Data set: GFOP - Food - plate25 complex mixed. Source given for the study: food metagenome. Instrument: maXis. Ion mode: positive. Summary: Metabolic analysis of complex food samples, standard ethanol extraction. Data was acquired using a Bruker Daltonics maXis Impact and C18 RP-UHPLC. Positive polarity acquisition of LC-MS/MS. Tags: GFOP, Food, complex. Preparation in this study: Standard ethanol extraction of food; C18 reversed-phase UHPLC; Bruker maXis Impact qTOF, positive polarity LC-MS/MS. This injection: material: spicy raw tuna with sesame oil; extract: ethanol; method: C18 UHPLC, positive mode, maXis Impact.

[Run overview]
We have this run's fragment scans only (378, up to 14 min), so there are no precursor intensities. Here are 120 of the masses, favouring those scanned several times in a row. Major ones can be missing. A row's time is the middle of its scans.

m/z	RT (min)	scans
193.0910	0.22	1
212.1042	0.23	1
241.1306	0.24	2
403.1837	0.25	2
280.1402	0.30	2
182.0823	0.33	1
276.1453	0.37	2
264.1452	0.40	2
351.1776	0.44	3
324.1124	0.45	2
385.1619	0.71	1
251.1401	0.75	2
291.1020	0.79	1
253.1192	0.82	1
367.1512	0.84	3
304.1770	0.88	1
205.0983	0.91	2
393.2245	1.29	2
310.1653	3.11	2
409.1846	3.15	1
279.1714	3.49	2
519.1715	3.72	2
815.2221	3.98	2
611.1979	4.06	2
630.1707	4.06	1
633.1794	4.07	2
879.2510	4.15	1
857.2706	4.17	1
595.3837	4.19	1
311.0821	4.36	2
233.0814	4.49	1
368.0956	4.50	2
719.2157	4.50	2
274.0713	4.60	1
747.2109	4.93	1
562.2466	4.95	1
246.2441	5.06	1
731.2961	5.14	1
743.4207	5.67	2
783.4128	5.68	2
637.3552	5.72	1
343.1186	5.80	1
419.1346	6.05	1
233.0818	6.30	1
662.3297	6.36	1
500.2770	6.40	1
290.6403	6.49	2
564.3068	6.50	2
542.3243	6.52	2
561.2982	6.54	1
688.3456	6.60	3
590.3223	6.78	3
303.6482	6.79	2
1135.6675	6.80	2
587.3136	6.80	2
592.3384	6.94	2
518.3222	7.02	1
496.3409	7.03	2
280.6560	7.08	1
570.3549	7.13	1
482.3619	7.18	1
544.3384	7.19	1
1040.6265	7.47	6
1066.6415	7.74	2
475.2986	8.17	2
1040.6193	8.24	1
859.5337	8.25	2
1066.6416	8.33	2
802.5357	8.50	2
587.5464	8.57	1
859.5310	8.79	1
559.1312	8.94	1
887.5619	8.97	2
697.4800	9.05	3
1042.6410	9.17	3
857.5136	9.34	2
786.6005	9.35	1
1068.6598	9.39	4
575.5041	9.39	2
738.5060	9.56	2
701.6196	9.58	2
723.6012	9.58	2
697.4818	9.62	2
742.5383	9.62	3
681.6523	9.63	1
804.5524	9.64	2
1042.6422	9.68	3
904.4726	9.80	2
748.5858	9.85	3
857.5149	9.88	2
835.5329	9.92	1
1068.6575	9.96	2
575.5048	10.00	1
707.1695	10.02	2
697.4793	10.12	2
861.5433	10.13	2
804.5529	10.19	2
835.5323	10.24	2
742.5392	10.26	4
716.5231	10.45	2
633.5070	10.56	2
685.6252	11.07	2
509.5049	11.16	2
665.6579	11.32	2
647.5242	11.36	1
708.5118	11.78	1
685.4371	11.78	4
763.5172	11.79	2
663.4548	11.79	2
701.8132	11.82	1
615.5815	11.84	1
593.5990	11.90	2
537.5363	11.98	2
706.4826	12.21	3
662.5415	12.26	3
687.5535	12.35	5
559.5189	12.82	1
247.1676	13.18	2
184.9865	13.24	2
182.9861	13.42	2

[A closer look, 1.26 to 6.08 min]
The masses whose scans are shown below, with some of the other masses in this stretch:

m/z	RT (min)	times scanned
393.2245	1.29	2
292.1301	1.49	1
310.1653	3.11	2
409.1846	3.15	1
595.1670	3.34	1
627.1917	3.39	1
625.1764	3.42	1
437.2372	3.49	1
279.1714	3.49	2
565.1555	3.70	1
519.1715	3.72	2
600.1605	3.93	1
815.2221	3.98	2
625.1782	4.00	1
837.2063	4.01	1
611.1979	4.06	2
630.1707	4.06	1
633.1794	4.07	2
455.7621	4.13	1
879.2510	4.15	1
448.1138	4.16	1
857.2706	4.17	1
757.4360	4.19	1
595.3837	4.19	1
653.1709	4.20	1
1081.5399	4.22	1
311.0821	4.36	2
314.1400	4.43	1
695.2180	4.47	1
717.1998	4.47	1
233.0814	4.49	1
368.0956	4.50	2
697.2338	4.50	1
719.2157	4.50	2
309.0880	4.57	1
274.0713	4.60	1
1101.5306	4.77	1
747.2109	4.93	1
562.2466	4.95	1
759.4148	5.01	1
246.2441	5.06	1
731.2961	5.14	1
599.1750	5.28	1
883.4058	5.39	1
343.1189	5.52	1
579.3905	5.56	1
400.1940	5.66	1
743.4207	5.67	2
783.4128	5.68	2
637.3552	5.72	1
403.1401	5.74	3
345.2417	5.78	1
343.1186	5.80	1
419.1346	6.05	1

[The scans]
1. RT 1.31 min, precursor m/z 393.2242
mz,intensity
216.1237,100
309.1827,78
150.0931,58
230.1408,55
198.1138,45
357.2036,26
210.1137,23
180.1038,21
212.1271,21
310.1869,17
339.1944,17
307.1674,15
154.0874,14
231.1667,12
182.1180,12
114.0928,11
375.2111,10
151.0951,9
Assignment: C17H33N2O8+; most likely C17H32N2O8 as [M+H]+. No structure assigned. Class: Carboxylic acids and derivatives.
Annotated peaks:
m/z 114.0928 C6H12NO+
m/z 150.0931 C9H12NO+
m/z 154.0874 C8H12NO2+
m/z 180.1038 C10H14NO2+
m/z 182.1180 C10H16NO2+
m/z 198.1138 C10H16NO3+
m/z 210.1137 C11H16NO3+
m/z 216.1237 C10H18NO4+
m/z 230.1408 C11H20NO4+
m/z 307.1674 C16H23N2O4+
m/z 309.1827 C16H25N2O4+
m/z 339.1944 C17H27N2O5+
m/z 357.2036 C17H29N2O6+

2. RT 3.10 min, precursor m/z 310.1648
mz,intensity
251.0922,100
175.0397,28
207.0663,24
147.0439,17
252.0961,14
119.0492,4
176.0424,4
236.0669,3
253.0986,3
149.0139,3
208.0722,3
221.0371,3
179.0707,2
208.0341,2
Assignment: Sinapine, C16H24NO5, [M]+, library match (level 2). SMILES COc1cc(C=CC(=O)OCC[N+](C)(C)C)cc(OC)c1O. Belongs to Phenylpropanoids and polyketides > Cinnamic acids and derivatives.
Annotated peaks:
m/z 119.0492 C8H7O+
m/z 147.0439 C9H7O2+ coumaroyl acylium
m/z 179.0707 C10H11O3+
m/z 207.0663 C11H11O4+
m/z 251.0922 C13H15O5+

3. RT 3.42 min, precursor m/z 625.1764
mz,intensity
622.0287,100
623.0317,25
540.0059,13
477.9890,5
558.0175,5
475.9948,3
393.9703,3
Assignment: Ion formula C28H33O16+; adduct and structure open. Much of the strong signal is not assigned to this ion.

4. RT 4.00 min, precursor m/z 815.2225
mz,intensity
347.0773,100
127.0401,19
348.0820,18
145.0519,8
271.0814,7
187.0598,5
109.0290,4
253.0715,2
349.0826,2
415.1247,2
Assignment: Ion formula C35H43O22+; adduct and structure open.
Annotated peaks:
m/z 109.0290 C6H5O2+
m/z 127.0401 C6H7O3+
m/z 271.0814 C12H15O7+
m/z 347.0773 C17H15O8+

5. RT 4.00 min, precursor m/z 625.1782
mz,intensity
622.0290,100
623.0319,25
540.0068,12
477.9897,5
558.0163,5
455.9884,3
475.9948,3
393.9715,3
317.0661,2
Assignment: Ion formula C28H33O16+; adduct and structure open. Much of the strong signal is not assigned to this ion.

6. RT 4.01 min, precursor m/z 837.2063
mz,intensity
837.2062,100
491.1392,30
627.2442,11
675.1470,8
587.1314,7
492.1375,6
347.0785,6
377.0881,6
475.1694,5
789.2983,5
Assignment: C35H42NaO22+; most likely C35H42O22 as [M+Na]+. No structure assigned. Another ion of the same compound would help confirm this.
Annotated peaks:
m/z 347.0785 C17H15O8+
m/z 475.1694 C17H31O15+
m/z 675.1470 C27H31O20+
m/z 837.2062 precursor

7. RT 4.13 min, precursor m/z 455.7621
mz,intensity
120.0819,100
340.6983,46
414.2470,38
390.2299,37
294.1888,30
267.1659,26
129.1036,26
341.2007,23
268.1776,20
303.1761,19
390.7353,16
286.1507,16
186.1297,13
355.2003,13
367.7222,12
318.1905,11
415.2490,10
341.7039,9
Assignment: Low-mass fragments fit 129.1036 C6H13N2O+, 120.0819 C8H10N+. Often a marker: 120.0819 (phenylalanine immonium); isomers are possible.

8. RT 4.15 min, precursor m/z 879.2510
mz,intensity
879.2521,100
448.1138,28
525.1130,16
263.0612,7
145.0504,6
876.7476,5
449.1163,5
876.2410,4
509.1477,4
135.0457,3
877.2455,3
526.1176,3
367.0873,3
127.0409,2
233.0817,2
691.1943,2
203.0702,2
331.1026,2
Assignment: Tentatively OCC1OC(OCC2OC(Oc3cc4c(cc3C3OCC5C(c6ccc7c(c6)OCO7)OCC35)OCO4)C(OC3OC(CO)C(O)C(O)C3O)C(O)C2O)C(O)C(O)C1O or a related isomer (C38H48O22, [M+Na]+).
Possible structures for C38H48O22 [M+Na]+ (probability):
OCC1OC(OCC2OC(Oc3cc4c(cc3C3OCC5C(c6ccc7c(c6)OCO7)OCC35)OCO4)C(OC3OC(CO)C(O)C(O)C3O)C(O)C2O)C(O)C(O)C1O: 0.11
OCC1OC(OC2C(CO)OC(OC3C(CO)OC(Oc4cc5c(cc4C4OCC6C(c7ccc8c(c7)OCO8)OCC46)OCO5)C(O)C3O)C(O)C2O)C(O)C(O)C1O: 0.07
OCC1OC(OCC2OC(Oc3cc4c(cc3C3OCC5C(c6ccc7c(c6)OCO7)OCC35)OCO4)C(O)C(OC3OC(CO)C(O)C(O)C3O)C2O)C(O)C(O)C1O: 0.06
OCC1OC(OCC2OC(OCC3OC(Oc4cc5c(cc4C4OCC6C(c7ccc8c(c7)OCO8)OCC46)OCO5)C(O)C(O)C3O)C(O)C(O)C2O)C(O)C(O)C1O: 0.05
OCC1OC(OCC2OC(Oc3cc(C4OCC5C(c6ccc7c(c6)OCO7)OCC45)cc4c3OCO4)C(OC3OC(CO)C(O)C(O)C3O)C(O)C2O)C(O)C(O)C1O: 0.03
something else: 0.68
Annotated peaks:
m/z 135.0457 C8H7O2+
m/z 145.0504 C6H9O4+
m/z 233.0817 C13H13O4+
m/z 263.0612 C6H15O11+
m/z 525.1130 C19H25O17+

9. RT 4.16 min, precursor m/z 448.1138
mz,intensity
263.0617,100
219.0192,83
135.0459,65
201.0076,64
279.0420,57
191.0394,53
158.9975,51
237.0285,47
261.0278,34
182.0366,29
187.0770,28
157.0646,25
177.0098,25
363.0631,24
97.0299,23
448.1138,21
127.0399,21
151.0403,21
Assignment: Reads as calcium adduct ion (CaC16H26NO11+).

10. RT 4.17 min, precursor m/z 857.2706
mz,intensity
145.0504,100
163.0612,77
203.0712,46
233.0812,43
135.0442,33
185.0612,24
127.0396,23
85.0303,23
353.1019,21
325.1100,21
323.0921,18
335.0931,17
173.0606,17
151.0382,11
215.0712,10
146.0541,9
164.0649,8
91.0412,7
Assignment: Appears at about the same time as scan 8, and together they fit one molecule, C38H48O22, as [M+Na]+ there and [M+H]+ here. Tentatively OCC1OC(OCC2OC(Oc3cc4c(cc3C3OCC5C(c6ccc7c(c6)OCO7)OCC35)OCO4)C(OC3OC(CO)C(O)C(O)C3O)C(O)C2O)C(O)C(O)C1O or a related isomer (C38H48O22, [M+H]+).
Possible structures for C38H48O22 [M+H]+ (probability):
OCC1OC(OCC2OC(Oc3cc4c(cc3C3OCC5C(c6ccc7c(c6)OCO7)OCC35)OCO4)C(OC3OC(CO)C(O)C(O)C3O)C(O)C2O)C(O)C(O)C1O: 0.28
OCC1OC(OCC2OC(Oc3cc4c(cc3C3OCC5C(c6ccc7c(c6)OCO7)OCC35)OCO4)C(O)C(OC3OC(CO)C(O)C(O)C3O)C2O)C(O)C(O)C1O: 0.12
OCC1OC(OCC2OC(OCC3OC(Oc4cc5c(cc4C4OCC6C(c7ccc8c(c7)OCO8)OCC46)OCO5)C(O)C(O)C3O)C(O)C(O)C2O)C(O)C(O)C1O: 0.07
something else: 0.53
Annotated peaks:
m/z 127.0396 C6H7O3+
m/z 135.0442 C8H7O2+
m/z 145.0504 C6H9O4+
m/z 163.0612 C6H11O5+
m/z 173.0606 C11H9O2+
m/z 185.0612 C12H9O2+
m/z 203.0712 C12H11O3+
m/z 215.0712 C13H11O3+
m/z 233.0812 C13H13O4+
m/z 323.0921 C19H15O5+
m/z 325.1100 C19H17O5+
m/z 335.0931 C20H15O5+
m/z 353.1019 C20H17O6+

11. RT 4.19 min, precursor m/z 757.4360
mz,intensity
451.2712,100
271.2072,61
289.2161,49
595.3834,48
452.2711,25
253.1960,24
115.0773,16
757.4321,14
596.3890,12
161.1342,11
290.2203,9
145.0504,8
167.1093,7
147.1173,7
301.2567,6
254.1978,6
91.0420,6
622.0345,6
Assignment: Mass differences fit C6H10O5 to 595.3834. Low-mass fragments fit 161.1342 C12H17+, 147.1173 C11H15+.

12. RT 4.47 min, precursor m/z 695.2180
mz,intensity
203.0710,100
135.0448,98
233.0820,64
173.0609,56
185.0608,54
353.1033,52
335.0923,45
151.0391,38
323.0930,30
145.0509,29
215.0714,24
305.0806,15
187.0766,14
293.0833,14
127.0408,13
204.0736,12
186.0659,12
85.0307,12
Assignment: C32H39O17+; most likely C32H38O17 as [M+H]+. No structure assigned. Class: Lignan glycosides.
Possible structures for C32H38O17 [M+H]+ (probability):
Neocuscutoside C, OCC1OC(OCC2OC(Oc3cc4c(cc3C3OCC5C(c6ccc7c(c6)OCO7)OCC35)OCO4)C(O)C(O)C2O)C(O)C(O)C1O: 0.20
Sesaminol glucosyl-(1->2)-glucoside, OCC1OC(OC2C(Oc3cc4c(cc3C3OCC5C(c6ccc7c(c6)OCO7)OCC35)OCO4)OC(CO)C(O)C2O)C(O)C(O)C1O: 0.16
OCC1OC(OC2C(CO)OC(Oc3cc4c(cc3C3OCC5C(c6ccc7c(c6)OCO7)OCC35)OCO4)C(O)C2O)C(O)C(O)C1O: 0.07
OCC1OC(OC2C(O)C(CO)OC(Oc3cc4c(cc3C3OCC5C(c6ccc7c(c6)OCO7)OCC35)OCO4)C2O)C(O)C(O)C1O: 0.04
something else: 0.53
Annotated peaks:
m/z 135.0448 C8H7O2+
m/z 145.0509 C6H9O4+
m/z 151.0391 C8H7O3+
m/z 173.0609 C11H9O2+
m/z 185.0608 C12H9O2+
m/z 187.0766 C12H11O2+
m/z 203.0710 C12H11O3+
m/z 215.0714 C13H11O3+
m/z 233.0820 C13H13O4+
m/z 293.0833 C18H13O4+
m/z 323.0930 C19H15O5+
m/z 335.0923 C20H15O5+
m/z 353.1033 C20H17O6+

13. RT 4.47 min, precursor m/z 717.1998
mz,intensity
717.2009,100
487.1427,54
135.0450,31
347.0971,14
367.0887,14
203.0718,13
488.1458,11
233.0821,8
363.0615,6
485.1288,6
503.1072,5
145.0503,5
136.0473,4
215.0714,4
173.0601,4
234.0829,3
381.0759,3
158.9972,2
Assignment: Elutes with scan 12, and together they fit one molecule, C32H38O17, as [M+H]+ there and [M+Na]+ here. So this ion is probably C32H38NaO17+.
Possible structures for C32H38O17 [M+Na]+ (probability):
Sesaminol glucosyl-(1->2)-glucoside, OCC1OC(OC2C(Oc3cc4c(cc3C3OCC5C(c6ccc7c(c6)OCO7)OCC35)OCO4)OC(CO)C(O)C2O)C(O)C(O)C1O: 0.12
OCC1OC(OC2C(CO)OC(Oc3cc4c(cc3C3OCC5C(c6ccc7c(c6)OCO7)OCC35)OCO4)C(O)C2O)C(O)C(O)C1O: 0.05
O=C(c1ccc2c(c1)OCO2)C1COC(c2ccc3c(c2)OCO3)C1COC1OC(CO)C(OC2OC(CO)C(O)C(O)C2O)C(O)C1O: 0.04
Neocuscutoside C, OCC1OC(OCC2OC(Oc3cc4c(cc3C3OCC5C(c6ccc7c(c6)OCO7)OCC35)OCO4)C(O)C(O)C2O)C(O)C(O)C1O: 0.04
something else: 0.75
Annotated peaks:
m/z 135.0450 C8H7O2+
m/z 145.0503 C6H9O4+
m/z 173.0601 C11H9O2+
m/z 203.0718 C12H11O3+
m/z 215.0714 C13H11O3+
m/z 233.0821 C13H13O4+
m/z 347.0971 C12H20NaO10+
m/z 485.1288 C19H26NaO13+
m/z 487.1427 C19H28NaO13+
m/z 503.1072 C20H23O15+
m/z 717.2009 precursor

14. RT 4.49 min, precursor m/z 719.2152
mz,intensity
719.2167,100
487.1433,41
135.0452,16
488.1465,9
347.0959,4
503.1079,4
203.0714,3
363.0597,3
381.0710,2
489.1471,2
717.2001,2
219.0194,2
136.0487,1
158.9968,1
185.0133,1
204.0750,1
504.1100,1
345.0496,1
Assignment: Tentatively Sesamolinol 4'-O-b-glucosyl (1->6)-O-b-glucoside, COc1cc(OC2OCC3C(c4ccc5c(c4)OCO5)OCC23)ccc1OC1OC(COC2OC(CO)C(O)C(O)C2O)C(O)C(O)C1O or a related isomer (C32H40O17, [M+Na]+).
Possible structures for C32H40O17 [M+Na]+ (probability):
Sesamolinol 4'-O-b-glucosyl (1->6)-O-b-glucoside, COc1cc(OC2OCC3C(c4ccc5c(c4)OCO5)OCC23)ccc1OC1OC(COC2OC(CO)C(O)C(O)C2O)C(O)C(O)C1O: 0.33
something else: 0.67
Annotated peaks:
m/z 135.0452 C8H7O2+
m/z 203.0714 C12H11O3+
m/z 347.0959 C12H20NaO10+
m/z 363.0597 C13H15O12+
m/z 487.1433 C19H28NaO13+
m/z 503.1079 C20H23O15+
m/z 719.2167 precursor

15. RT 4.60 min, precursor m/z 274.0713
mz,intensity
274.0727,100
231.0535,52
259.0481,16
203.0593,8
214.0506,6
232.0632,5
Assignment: C14H12NO5+; most likely C14H11NO5 as [M+H]+. No structure assigned.
Possible structures for C14H11NO5 [M+H]+ (probability):
COc1cc2oc(=O)cc(C)c2c2c(O)cc(=O)[nH]c12: 0.23
COc1c(N)c(C)c2c3c(C)c(c(=O)oc13)C(=O)C2=O: 0.06
COc1ccc2c3oc(=O)cc(O)c3c(=O)n(C)c2c1: 0.06
1,6,8-trihydroxy-2-methoxy-10H-acridin-9-one, COc1ccc2[nH]c3cc(O)cc(O)c3c(=O)c2c1O: 0.04
something else: 0.61
Annotated peaks:
m/z 203.0593 C11H9NO3+•
m/z 214.0506 C12H8NO3+
m/z 231.0535 C12H9NO4+•
m/z 232.0632 C12H10NO4+
m/z 259.0481 C13H9NO5+•
m/z 274.0727 precursor

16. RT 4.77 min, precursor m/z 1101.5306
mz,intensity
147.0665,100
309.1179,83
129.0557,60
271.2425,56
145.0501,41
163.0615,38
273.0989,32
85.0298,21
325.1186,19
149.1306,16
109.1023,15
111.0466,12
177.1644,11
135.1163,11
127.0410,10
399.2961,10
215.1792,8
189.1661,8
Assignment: C50H85O26+; most likely C50H84O26 as [M+H]+. No structure assigned. Class: Prenol lipids.
Possible structures for C50H84O26 [M+H]+ (probability):
C=CC(C)(CCC=C(C)CCC=C(C)CCC=C(C)COC1OC(COC2OC(C)C(O)C(O)C2O)C(O)C(O)C1OC1OC(CO)C(O)C(O)C1O)OC1OC(CO)C(O)C(O)C1OC1OC(CO)C(O)C(O)C1O: 0.20
Capsianoside III, C=CC(C)(CCC=C(C)CCC=C(C)CCC=C(C)COC1OC(CO)C(O)C(O)C1OC1OC(COC2OC(C)C(O)C(O)C2O)C(O)C(O)C1O)OC1OC(CO)C(O)C(O)C1OC1OC(CO)C(O)C(O)C1O: 0.17
C=CC(C)(CCC=C(C)CCC=C(C)CCC=C(C)COC1OC(COC2OC(C)C(O)C(O)C2O)C(O)C(O)C1OC1OC(CO)C(O)C(O)C1O)OC1OC(CO)C(OC2OC(CO)C(O)C(O)C2O)C(O)C1O: 0.05
C=CC(C)(CCC=C(C)CCC=C(C)C(O)CC=C(C)COC1OC(COC2OC(C)C(O)C(O)C2O)C(OC2OC(C)C(O)C(O)C2O)C(O)C1O)OC1OC(CO)C(O)C(O)C1OC1OC(CO)C(O)C(O)C1O: 0.04
something else: 0.54
Annotated peaks:
m/z 85.0298 C4H5O2+
m/z 109.1023 C8H13+
m/z 129.0557 C6H9O3+
m/z 145.0501 C6H9O4+
m/z 147.0665 C6H11O4+
m/z 163.0615 C6H11O5+
m/z 177.1644 C13H21+
m/z 271.2425 C20H31+
m/z 273.0989 C12H17O7+

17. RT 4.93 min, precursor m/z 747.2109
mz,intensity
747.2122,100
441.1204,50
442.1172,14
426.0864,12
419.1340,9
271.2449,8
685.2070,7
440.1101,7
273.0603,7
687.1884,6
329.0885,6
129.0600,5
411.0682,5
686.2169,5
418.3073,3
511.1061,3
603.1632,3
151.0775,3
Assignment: Tentatively Natsudaidain 3-(4-O-3-hydroxy-3-methylglutaroylglucoside), COc1ccc(-c2oc3c(OC)c(OC)c(OC)c(OC)c3c(=O)c2OC2OC(CO)C(OC(=O)CC(C)(O)CC(=O)O)C(O)C2O)cc1OC or a related isomer (C33H40O18, [M+Na]+). Class: Flavonoids.
Possible structures for C33H40O18 [M+Na]+ (probability):
Natsudaidain 3-(4-O-3-hydroxy-3-methylglutaroylglucoside), COc1ccc(-c2oc3c(OC)c(OC)c(OC)c(OC)c3c(=O)c2OC2OC(CO)C(OC(=O)CC(C)(O)CC(=O)O)C(O)C2O)cc1OC: 0.31
COc1ccc(-c2oc3c(OC)c(OC)c(OC)c(OC)c3c(=O)c2OC2OC(COC(=O)CC(C)(O)CC(=O)O)C(O)C(O)C2O)cc1OC: 0.27
something else: 0.42
Annotated peaks:
m/z 271.2449 C20H31+
m/z 273.0603 C9H14NaO8+
m/z 329.0885 C14H17O9+
m/z 511.1061 C20H24NaO14+
m/z 747.2122 precursor

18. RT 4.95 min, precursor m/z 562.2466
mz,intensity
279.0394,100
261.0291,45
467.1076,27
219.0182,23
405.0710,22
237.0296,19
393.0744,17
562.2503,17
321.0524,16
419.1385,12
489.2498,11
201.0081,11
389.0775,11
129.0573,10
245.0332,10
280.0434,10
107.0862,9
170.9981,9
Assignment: Low-mass fragments fit 107.0862 C8H11+.

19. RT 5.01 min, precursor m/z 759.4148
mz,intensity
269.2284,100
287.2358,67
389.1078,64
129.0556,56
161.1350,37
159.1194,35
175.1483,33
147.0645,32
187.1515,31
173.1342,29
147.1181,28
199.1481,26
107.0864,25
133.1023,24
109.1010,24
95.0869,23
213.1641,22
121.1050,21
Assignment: C38H63O15+; most likely C38H62O15 as [M+H]+. No structure assigned. Class: Prenol lipids.
Annotated peaks:
m/z 95.0869 C7H11+
m/z 107.0864 C8H11+
m/z 109.1010 C8H13+
m/z 129.0556 C6H9O3+
m/z 133.1023 C10H13+
m/z 147.1181 C11H15+
m/z 173.1342 C13H17+
m/z 175.1483 C13H19+
m/z 199.1481 C15H19+
m/z 213.1641 C16H21+
m/z 269.2284 C20H29+
m/z 389.1078 C16H21O11+

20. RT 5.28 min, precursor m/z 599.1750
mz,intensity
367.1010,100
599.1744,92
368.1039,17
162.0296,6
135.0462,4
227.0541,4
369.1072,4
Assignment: C28H32NaO13+; most likely C28H32O13 as [M+Na]+. No structure assigned.
Annotated peaks:
m/z 227.0541 C8H12NaO6+
m/z 367.1010 C15H20NaO9+
m/z 599.1744 precursor

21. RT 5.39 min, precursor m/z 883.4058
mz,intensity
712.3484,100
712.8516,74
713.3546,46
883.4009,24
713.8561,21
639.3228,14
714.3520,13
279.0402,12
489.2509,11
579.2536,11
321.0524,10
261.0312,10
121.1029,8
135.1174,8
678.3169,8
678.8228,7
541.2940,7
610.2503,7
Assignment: Low-mass fragments fit 135.1174 C10H15+, 121.1029 C9H13+.

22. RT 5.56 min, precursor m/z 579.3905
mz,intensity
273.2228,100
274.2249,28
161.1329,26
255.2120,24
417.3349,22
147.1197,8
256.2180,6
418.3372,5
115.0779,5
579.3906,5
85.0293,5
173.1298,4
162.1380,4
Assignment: Likely Timosaponin a1, CC1CCC2(OC1)OC1CC3C4CCC5CC(OC6OC(CO)C(O)C(O)C6O)CCC5(C)C4CCC3(C)C1C2C or a close isomer (C33H54O8, [M+H]+).
Possible structures (probability):
Timosaponin a1, CC1CCC2(OC1)OC1CC3C4CCC5CC(OC6OC(CO)C(O)C(O)C6O)CCC5(C)C4CCC3(C)C1C2C as [M+H]+: 0.20
Asparagoside B, CC(CCC1(O)OC2CC3C4CCC5CC(O)CCC5(C)C4CCC3(C)C2C1C)COC1OC(CO)C(O)C(O)C1O as [M+H-H2O]+: 0.07
something else: 0.73
Annotated peaks:
m/z 85.0293 C4H5O2+
m/z 161.1329 C12H17+
m/z 255.2120 C19H27+
m/z 273.2228 C19H29O+
m/z 579.3906 precursor

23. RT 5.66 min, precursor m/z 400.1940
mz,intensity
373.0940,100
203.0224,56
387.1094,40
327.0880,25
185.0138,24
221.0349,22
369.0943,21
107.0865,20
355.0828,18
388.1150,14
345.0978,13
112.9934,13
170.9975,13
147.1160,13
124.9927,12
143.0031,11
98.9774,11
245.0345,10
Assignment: Low-mass fragments fit 107.0865 C8H11+.

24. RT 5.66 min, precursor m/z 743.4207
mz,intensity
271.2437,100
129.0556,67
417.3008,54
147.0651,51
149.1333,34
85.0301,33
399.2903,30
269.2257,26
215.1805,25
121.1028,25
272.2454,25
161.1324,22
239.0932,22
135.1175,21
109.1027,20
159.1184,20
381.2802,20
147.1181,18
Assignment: C38H63O14+; most likely C38H62O14 as [M+H]+. No structure assigned. Class: Prenol lipids.
Annotated peaks:
m/z 109.1027 C8H13+
m/z 121.1028 C9H13+
m/z 129.0556 C6H9O3+
m/z 135.1175 C10H15+
m/z 147.0651 C6H11O4+
m/z 147.1181 C11H15+
m/z 149.1333 C11H17+
m/z 159.1184 C12H15+
m/z 215.1805 C16H23+
m/z 239.0932 C12H15O5+
m/z 271.2437 C20H31+
m/z 381.2802 C26H37O2+
m/z 399.2903 C26H39O3+
m/z 417.3008 C26H41O4+

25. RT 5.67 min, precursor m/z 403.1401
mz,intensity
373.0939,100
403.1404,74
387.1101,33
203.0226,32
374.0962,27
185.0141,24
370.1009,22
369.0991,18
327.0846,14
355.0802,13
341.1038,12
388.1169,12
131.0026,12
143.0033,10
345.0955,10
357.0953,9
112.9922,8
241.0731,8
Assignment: C21H23O8+; most likely C21H22O8 as [M+H]+. No structure assigned. Class: Flavonoids.
Possible structures for C21H22O8 [M+H]+ (probability):
Hexamethylquercetagetin, COc1ccc(-c2oc3cc(OC)c(OC)c(OC)c3c(=O)c2OC)cc1OC: 0.11
Nobiletin, COc1ccc(-c2cc(=O)c3c(OC)c(OC)c(OC)c(OC)c3o2)cc1OC: 0.07
something else: 0.82
Annotated peaks:
m/z 241.0731 C11H13O6+
m/z 341.1038 C19H17O6+
m/z 369.0991 C20H17O7+
m/z 373.0939 C19H17O8+
m/z 387.1101 C20H19O8+
m/z 388.1169 C20H20O8+•
m/z 403.1404 precursor

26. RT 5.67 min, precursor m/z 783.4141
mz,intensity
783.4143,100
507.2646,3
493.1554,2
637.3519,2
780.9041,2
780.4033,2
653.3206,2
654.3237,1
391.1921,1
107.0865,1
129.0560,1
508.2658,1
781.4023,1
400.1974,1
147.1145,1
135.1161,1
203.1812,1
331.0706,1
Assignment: Low-mass fragments fit 129.0560 C6H9O3+, 107.0865 C8H11+.

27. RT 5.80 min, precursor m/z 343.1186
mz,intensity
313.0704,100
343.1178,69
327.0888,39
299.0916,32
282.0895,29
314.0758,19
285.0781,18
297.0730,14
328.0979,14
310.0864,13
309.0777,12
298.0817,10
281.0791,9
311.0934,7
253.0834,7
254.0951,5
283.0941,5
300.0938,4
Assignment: Level 2: Scutellarein tetramethyl ether | C19H18O6 | [M+H]+ | O(C)c1c(OC)c(OC)cc2oc(-c3ccc(OC)cc3)cc(=O)c12 The spectrum does not separate it from 7,3',4',5'-tetramethoxyflavone (COc1ccc2c(=O)cc(-c3cc(OC)c(OC)c(OC)c3)oc2c1). Belongs to Phenylpropanoids and polyketides > Flavonoids.
Annotated peaks:
m/z 282.0895 C17H14O4+•
m/z 285.0781 C16H13O5+
m/z 299.0916 C17H15O5+
m/z 309.0777 C18H13O5+
m/z 310.0864 C18H14O5+•
m/z 311.0934 C18H15O5+
m/z 327.0888 C18H15O6+
m/z 328.0979 C18H16O6+•
m/z 343.1178 precursor

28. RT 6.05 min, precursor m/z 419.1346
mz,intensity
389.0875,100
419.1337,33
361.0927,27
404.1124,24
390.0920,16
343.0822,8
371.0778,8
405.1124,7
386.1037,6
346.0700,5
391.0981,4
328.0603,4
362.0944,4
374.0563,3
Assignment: Tentatively 7-Hydroxy-3,3',4',5,6,8-hexamethoxyflavone, COc1ccc(-c2oc3c(OC)c(O)c(OC)c(OC)c3c(=O)c2OC)cc1OC or a related isomer (C21H22O9, [M+H]+). Class: Flavonoids.
Annotated peaks:
m/z 343.0822 C18H15O7+
m/z 361.0927 C18H17O8+
m/z 371.0778 C19H15O8+
m/z 389.0875 C19H17O9+
m/z 404.1124 C20H20O9+•
m/z 419.1337 precursor

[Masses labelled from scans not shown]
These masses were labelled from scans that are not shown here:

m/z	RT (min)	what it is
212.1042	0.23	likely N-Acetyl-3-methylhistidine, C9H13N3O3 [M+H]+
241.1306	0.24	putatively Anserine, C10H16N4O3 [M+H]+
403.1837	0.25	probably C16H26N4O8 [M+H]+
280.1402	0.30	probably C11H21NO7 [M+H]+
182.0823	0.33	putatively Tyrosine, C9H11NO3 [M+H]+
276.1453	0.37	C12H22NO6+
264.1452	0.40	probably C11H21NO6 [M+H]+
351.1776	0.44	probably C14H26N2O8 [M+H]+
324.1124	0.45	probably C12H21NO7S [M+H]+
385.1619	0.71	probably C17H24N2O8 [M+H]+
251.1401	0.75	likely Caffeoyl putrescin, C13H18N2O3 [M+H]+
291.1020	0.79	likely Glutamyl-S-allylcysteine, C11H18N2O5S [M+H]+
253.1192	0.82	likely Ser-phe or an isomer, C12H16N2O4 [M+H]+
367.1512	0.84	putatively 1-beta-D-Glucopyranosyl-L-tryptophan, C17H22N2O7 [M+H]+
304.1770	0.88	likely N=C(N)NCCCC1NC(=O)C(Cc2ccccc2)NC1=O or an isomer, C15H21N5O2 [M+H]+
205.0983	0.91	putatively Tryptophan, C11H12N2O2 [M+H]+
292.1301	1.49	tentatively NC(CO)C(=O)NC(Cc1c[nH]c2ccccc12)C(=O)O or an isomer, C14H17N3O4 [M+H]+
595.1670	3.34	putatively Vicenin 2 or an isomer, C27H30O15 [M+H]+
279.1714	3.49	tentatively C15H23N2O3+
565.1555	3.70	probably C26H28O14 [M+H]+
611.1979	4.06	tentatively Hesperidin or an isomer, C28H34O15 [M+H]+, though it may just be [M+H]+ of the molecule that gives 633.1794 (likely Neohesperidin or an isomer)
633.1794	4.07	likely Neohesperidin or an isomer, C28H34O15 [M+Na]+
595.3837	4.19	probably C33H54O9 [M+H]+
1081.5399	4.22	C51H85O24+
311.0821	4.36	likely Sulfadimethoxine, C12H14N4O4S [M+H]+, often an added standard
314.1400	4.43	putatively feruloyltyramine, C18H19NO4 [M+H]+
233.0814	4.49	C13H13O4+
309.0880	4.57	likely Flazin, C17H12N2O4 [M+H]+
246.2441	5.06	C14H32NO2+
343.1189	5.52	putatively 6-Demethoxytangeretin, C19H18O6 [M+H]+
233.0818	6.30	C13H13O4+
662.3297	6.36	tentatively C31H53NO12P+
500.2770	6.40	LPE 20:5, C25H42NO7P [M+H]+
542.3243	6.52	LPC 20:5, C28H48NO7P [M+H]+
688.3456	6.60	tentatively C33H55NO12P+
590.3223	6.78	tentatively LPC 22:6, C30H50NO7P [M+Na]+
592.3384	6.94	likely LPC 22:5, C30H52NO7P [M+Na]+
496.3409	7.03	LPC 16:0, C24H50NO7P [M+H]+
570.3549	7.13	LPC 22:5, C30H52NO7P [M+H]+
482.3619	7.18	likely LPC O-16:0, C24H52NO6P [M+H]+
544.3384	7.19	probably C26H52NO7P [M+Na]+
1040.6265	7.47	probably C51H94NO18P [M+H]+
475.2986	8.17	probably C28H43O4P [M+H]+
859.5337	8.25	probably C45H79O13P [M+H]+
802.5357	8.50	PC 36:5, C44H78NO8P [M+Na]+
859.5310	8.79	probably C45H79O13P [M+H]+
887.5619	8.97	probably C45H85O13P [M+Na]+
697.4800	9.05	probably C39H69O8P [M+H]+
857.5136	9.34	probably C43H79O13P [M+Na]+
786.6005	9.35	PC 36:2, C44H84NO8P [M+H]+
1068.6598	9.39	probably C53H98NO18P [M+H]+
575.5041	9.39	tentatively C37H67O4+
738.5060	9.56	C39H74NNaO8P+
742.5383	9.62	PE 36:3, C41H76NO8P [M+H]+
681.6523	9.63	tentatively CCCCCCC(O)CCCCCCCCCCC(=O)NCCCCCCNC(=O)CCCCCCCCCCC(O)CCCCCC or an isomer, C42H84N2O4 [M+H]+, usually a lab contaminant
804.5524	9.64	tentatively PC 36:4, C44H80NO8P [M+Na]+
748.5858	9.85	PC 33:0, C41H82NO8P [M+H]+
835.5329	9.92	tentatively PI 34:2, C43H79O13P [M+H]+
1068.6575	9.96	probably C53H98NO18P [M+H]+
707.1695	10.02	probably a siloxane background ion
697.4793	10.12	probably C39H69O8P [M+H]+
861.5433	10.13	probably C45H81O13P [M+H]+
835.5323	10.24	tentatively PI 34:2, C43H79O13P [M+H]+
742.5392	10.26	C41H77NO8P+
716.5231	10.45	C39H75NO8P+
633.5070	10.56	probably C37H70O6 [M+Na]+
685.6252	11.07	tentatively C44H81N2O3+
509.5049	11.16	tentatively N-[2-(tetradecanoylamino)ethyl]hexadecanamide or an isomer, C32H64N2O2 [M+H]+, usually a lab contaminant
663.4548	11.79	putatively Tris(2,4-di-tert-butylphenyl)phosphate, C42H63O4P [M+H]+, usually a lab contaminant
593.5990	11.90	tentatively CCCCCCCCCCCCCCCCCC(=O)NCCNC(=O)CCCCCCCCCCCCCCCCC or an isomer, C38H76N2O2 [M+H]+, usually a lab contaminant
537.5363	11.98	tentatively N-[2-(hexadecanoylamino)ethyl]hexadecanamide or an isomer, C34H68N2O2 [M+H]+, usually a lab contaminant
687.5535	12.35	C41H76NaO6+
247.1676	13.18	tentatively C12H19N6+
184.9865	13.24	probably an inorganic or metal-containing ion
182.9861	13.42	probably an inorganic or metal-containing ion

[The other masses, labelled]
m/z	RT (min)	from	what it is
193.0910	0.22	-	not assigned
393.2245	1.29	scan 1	probably C17H32N2O8 [M+H]+
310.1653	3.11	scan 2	putatively Sinapine, C16H24NO5 [M]+
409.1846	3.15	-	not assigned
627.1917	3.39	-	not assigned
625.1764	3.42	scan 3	probably C28H33O16+ (the spectrum may be mixed)
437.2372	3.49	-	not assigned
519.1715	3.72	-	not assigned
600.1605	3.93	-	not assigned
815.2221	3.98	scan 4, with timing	probably [M+H]+ of the molecule that gives 837.2063 (C35H42O22)
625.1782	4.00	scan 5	probably C28H33O16+ (the spectrum may be mixed)
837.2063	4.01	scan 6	probably C35H42O22 [M+Na]+
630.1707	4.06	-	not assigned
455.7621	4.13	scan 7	not assigned
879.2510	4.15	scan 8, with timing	probably [M+Na]+ of the molecule that gives 857.2706 (C38H48O22)
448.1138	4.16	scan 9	probably a calcium adduct ion
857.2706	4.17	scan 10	tentatively OCC1OC(OCC2OC(Oc3cc4c(cc3C3OCC5C(c6ccc7c(c6)OCO7)OCC35)OCO4)C(OC3OC(CO)C(O)C(O)C3O)C(O)C2O)C(O)C(O)C1O or an isomer, C38H48O22 [M+H]+
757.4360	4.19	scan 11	not assigned
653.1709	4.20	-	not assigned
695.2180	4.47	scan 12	probably C32H38O17 [M+H]+
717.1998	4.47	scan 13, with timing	probably [M+Na]+ of the molecule that gives 695.2180 (C32H38O17)
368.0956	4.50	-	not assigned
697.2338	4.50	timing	probably [M+H]+ of the molecule that gives 719.2157 (C32H40O17)
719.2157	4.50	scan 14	tentatively Sesamolinol 4'-O-b-glucosyl (1->6)-O-b-glucoside or an isomer, C32H40O17 [M+Na]+
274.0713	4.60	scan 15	probably C14H11NO5 [M+H]+
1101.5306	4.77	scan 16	probably C50H84O26 [M+H]+
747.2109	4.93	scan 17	tentatively Natsudaidain 3-(4-O-3-hydroxy-3-methylglutaroylglucoside) or an isomer, C33H40O18 [M+Na]+
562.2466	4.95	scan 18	not assigned
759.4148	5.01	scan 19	probably C38H62O15 [M+H]+
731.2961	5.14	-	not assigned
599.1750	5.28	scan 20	probably C28H32O13 [M+Na]+
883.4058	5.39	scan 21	not assigned
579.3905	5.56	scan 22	likely Timosaponin a1 or an isomer, C33H54O8 [M+H]+
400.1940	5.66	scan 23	not assigned
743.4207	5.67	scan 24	probably C38H62O14 [M+H]+
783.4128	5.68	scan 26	not assigned
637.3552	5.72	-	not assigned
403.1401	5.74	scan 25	probably C21H22O8 [M+H]+
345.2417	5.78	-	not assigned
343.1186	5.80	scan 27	putatively Scutellarein tetramethyl ether or an isomer, C19H18O6 [M+H]+
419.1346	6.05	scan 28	tentatively 7-Hydroxy-3,3',4',5,6,8-hexamethoxyflavone or an isomer, C21H22O9 [M+H]+
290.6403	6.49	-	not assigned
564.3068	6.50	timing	probably [M+Na]+ of the molecule that gives 542.3243 (LPC 20:5)
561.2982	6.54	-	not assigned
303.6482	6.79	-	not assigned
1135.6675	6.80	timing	probably [2M+H]+ of the molecule that gives 590.3223 (tentatively LPC 22:6)
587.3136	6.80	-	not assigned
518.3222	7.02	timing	probably [M+Na]+ of the molecule that gives 496.3409 (LPC 16:0)
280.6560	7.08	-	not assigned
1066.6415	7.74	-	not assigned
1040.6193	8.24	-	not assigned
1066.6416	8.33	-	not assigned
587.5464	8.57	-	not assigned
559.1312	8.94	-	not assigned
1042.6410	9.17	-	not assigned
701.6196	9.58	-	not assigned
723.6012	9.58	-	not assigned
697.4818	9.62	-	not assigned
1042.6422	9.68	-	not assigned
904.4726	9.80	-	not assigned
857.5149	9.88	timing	probably [M+Na]+ of the molecule that gives 835.5329 (tentatively PI 34:2)
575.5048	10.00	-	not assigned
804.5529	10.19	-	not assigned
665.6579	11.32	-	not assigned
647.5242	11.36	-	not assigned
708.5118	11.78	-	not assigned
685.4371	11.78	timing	probably [M+Na]+ of the molecule that gives 663.4548 (putatively Tris(2,4-di-tert-butylphenyl)phosphate), usually a lab contaminant
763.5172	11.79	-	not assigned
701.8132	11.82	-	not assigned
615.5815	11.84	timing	probably [M+Na]+ of the molecule that gives 593.5990 (C38H76N2O2), usually a lab contaminant
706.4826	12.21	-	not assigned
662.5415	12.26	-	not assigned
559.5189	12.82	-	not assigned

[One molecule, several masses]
- At 4.01 min, 2 masses probably come from one molecule, C35H42O22: 837.2063 [M+Na]+ and 815.2221 [M+H]+.
- At 4.17 min, 2 masses probably come from one molecule, tentatively OCC1OC(OCC2OC(Oc3cc4c(cc3C3OCC5C(c6ccc7c(c6)OCO7)OCC35)OCO4)C(OC3OC(CO)C(O)C(O)C3O)C(O)C2O)C(O)C(O)C1O or an isomer (C38H48O22): 857.2706 [M+H]+ and 879.2510 [M+Na]+.
- At 4.47 min, 2 masses probably come from one molecule, C32H38O17: 695.2180 [M+H]+ and 717.1998 [M+Na]+.
- At 4.50 min, 2 masses probably come from one molecule, tentatively Sesamolinol 4'-O-b-glucosyl (1->6)-O-b-glucoside or an isomer (C32H40O17): 719.2157 [M+Na]+ and 697.2338 [M+H]+.
- At 6.52 min, 2 masses probably come from one molecule, LPC 20:5 (C28H48NO7P): 542.3243 [M+H]+ and 564.3068 [M+Na]+.
- At 6.78 min, 2 masses probably come from one molecule, tentatively LPC 22:6 (C30H50NO7P): 590.3223 [M+Na]+ and 1135.6675 [2M+H]+.
- At 7.03 min, 2 masses probably come from one molecule, LPC 16:0 (C24H50NO7P): 496.3409 [M+H]+ and 518.3222 [M+Na]+.
- At 9.92 min, 2 masses probably come from one molecule, tentatively PI 34:2 (C43H79O13P): 835.5329 [M+H]+ and 857.5149 [M+Na]+.
- At 11.79 min, 2 masses probably come from one molecule, putatively Tris(2,4-di-tert-butylphenyl)phosphate (C42H63O4P), usually a lab contaminant: 663.4548 [M+H]+ and 685.4371 [M+Na]+.
- At 11.90 min, 2 masses probably come from one molecule, tentatively CCCCCCCCCCCCCCCCCC(=O)NCCNC(=O)CCCCCCCCCCCCCCCCC or an isomer (C38H76N2O2), usually a lab contaminant: 593.5990 [M+H]+ and 615.5815 [M+Na]+.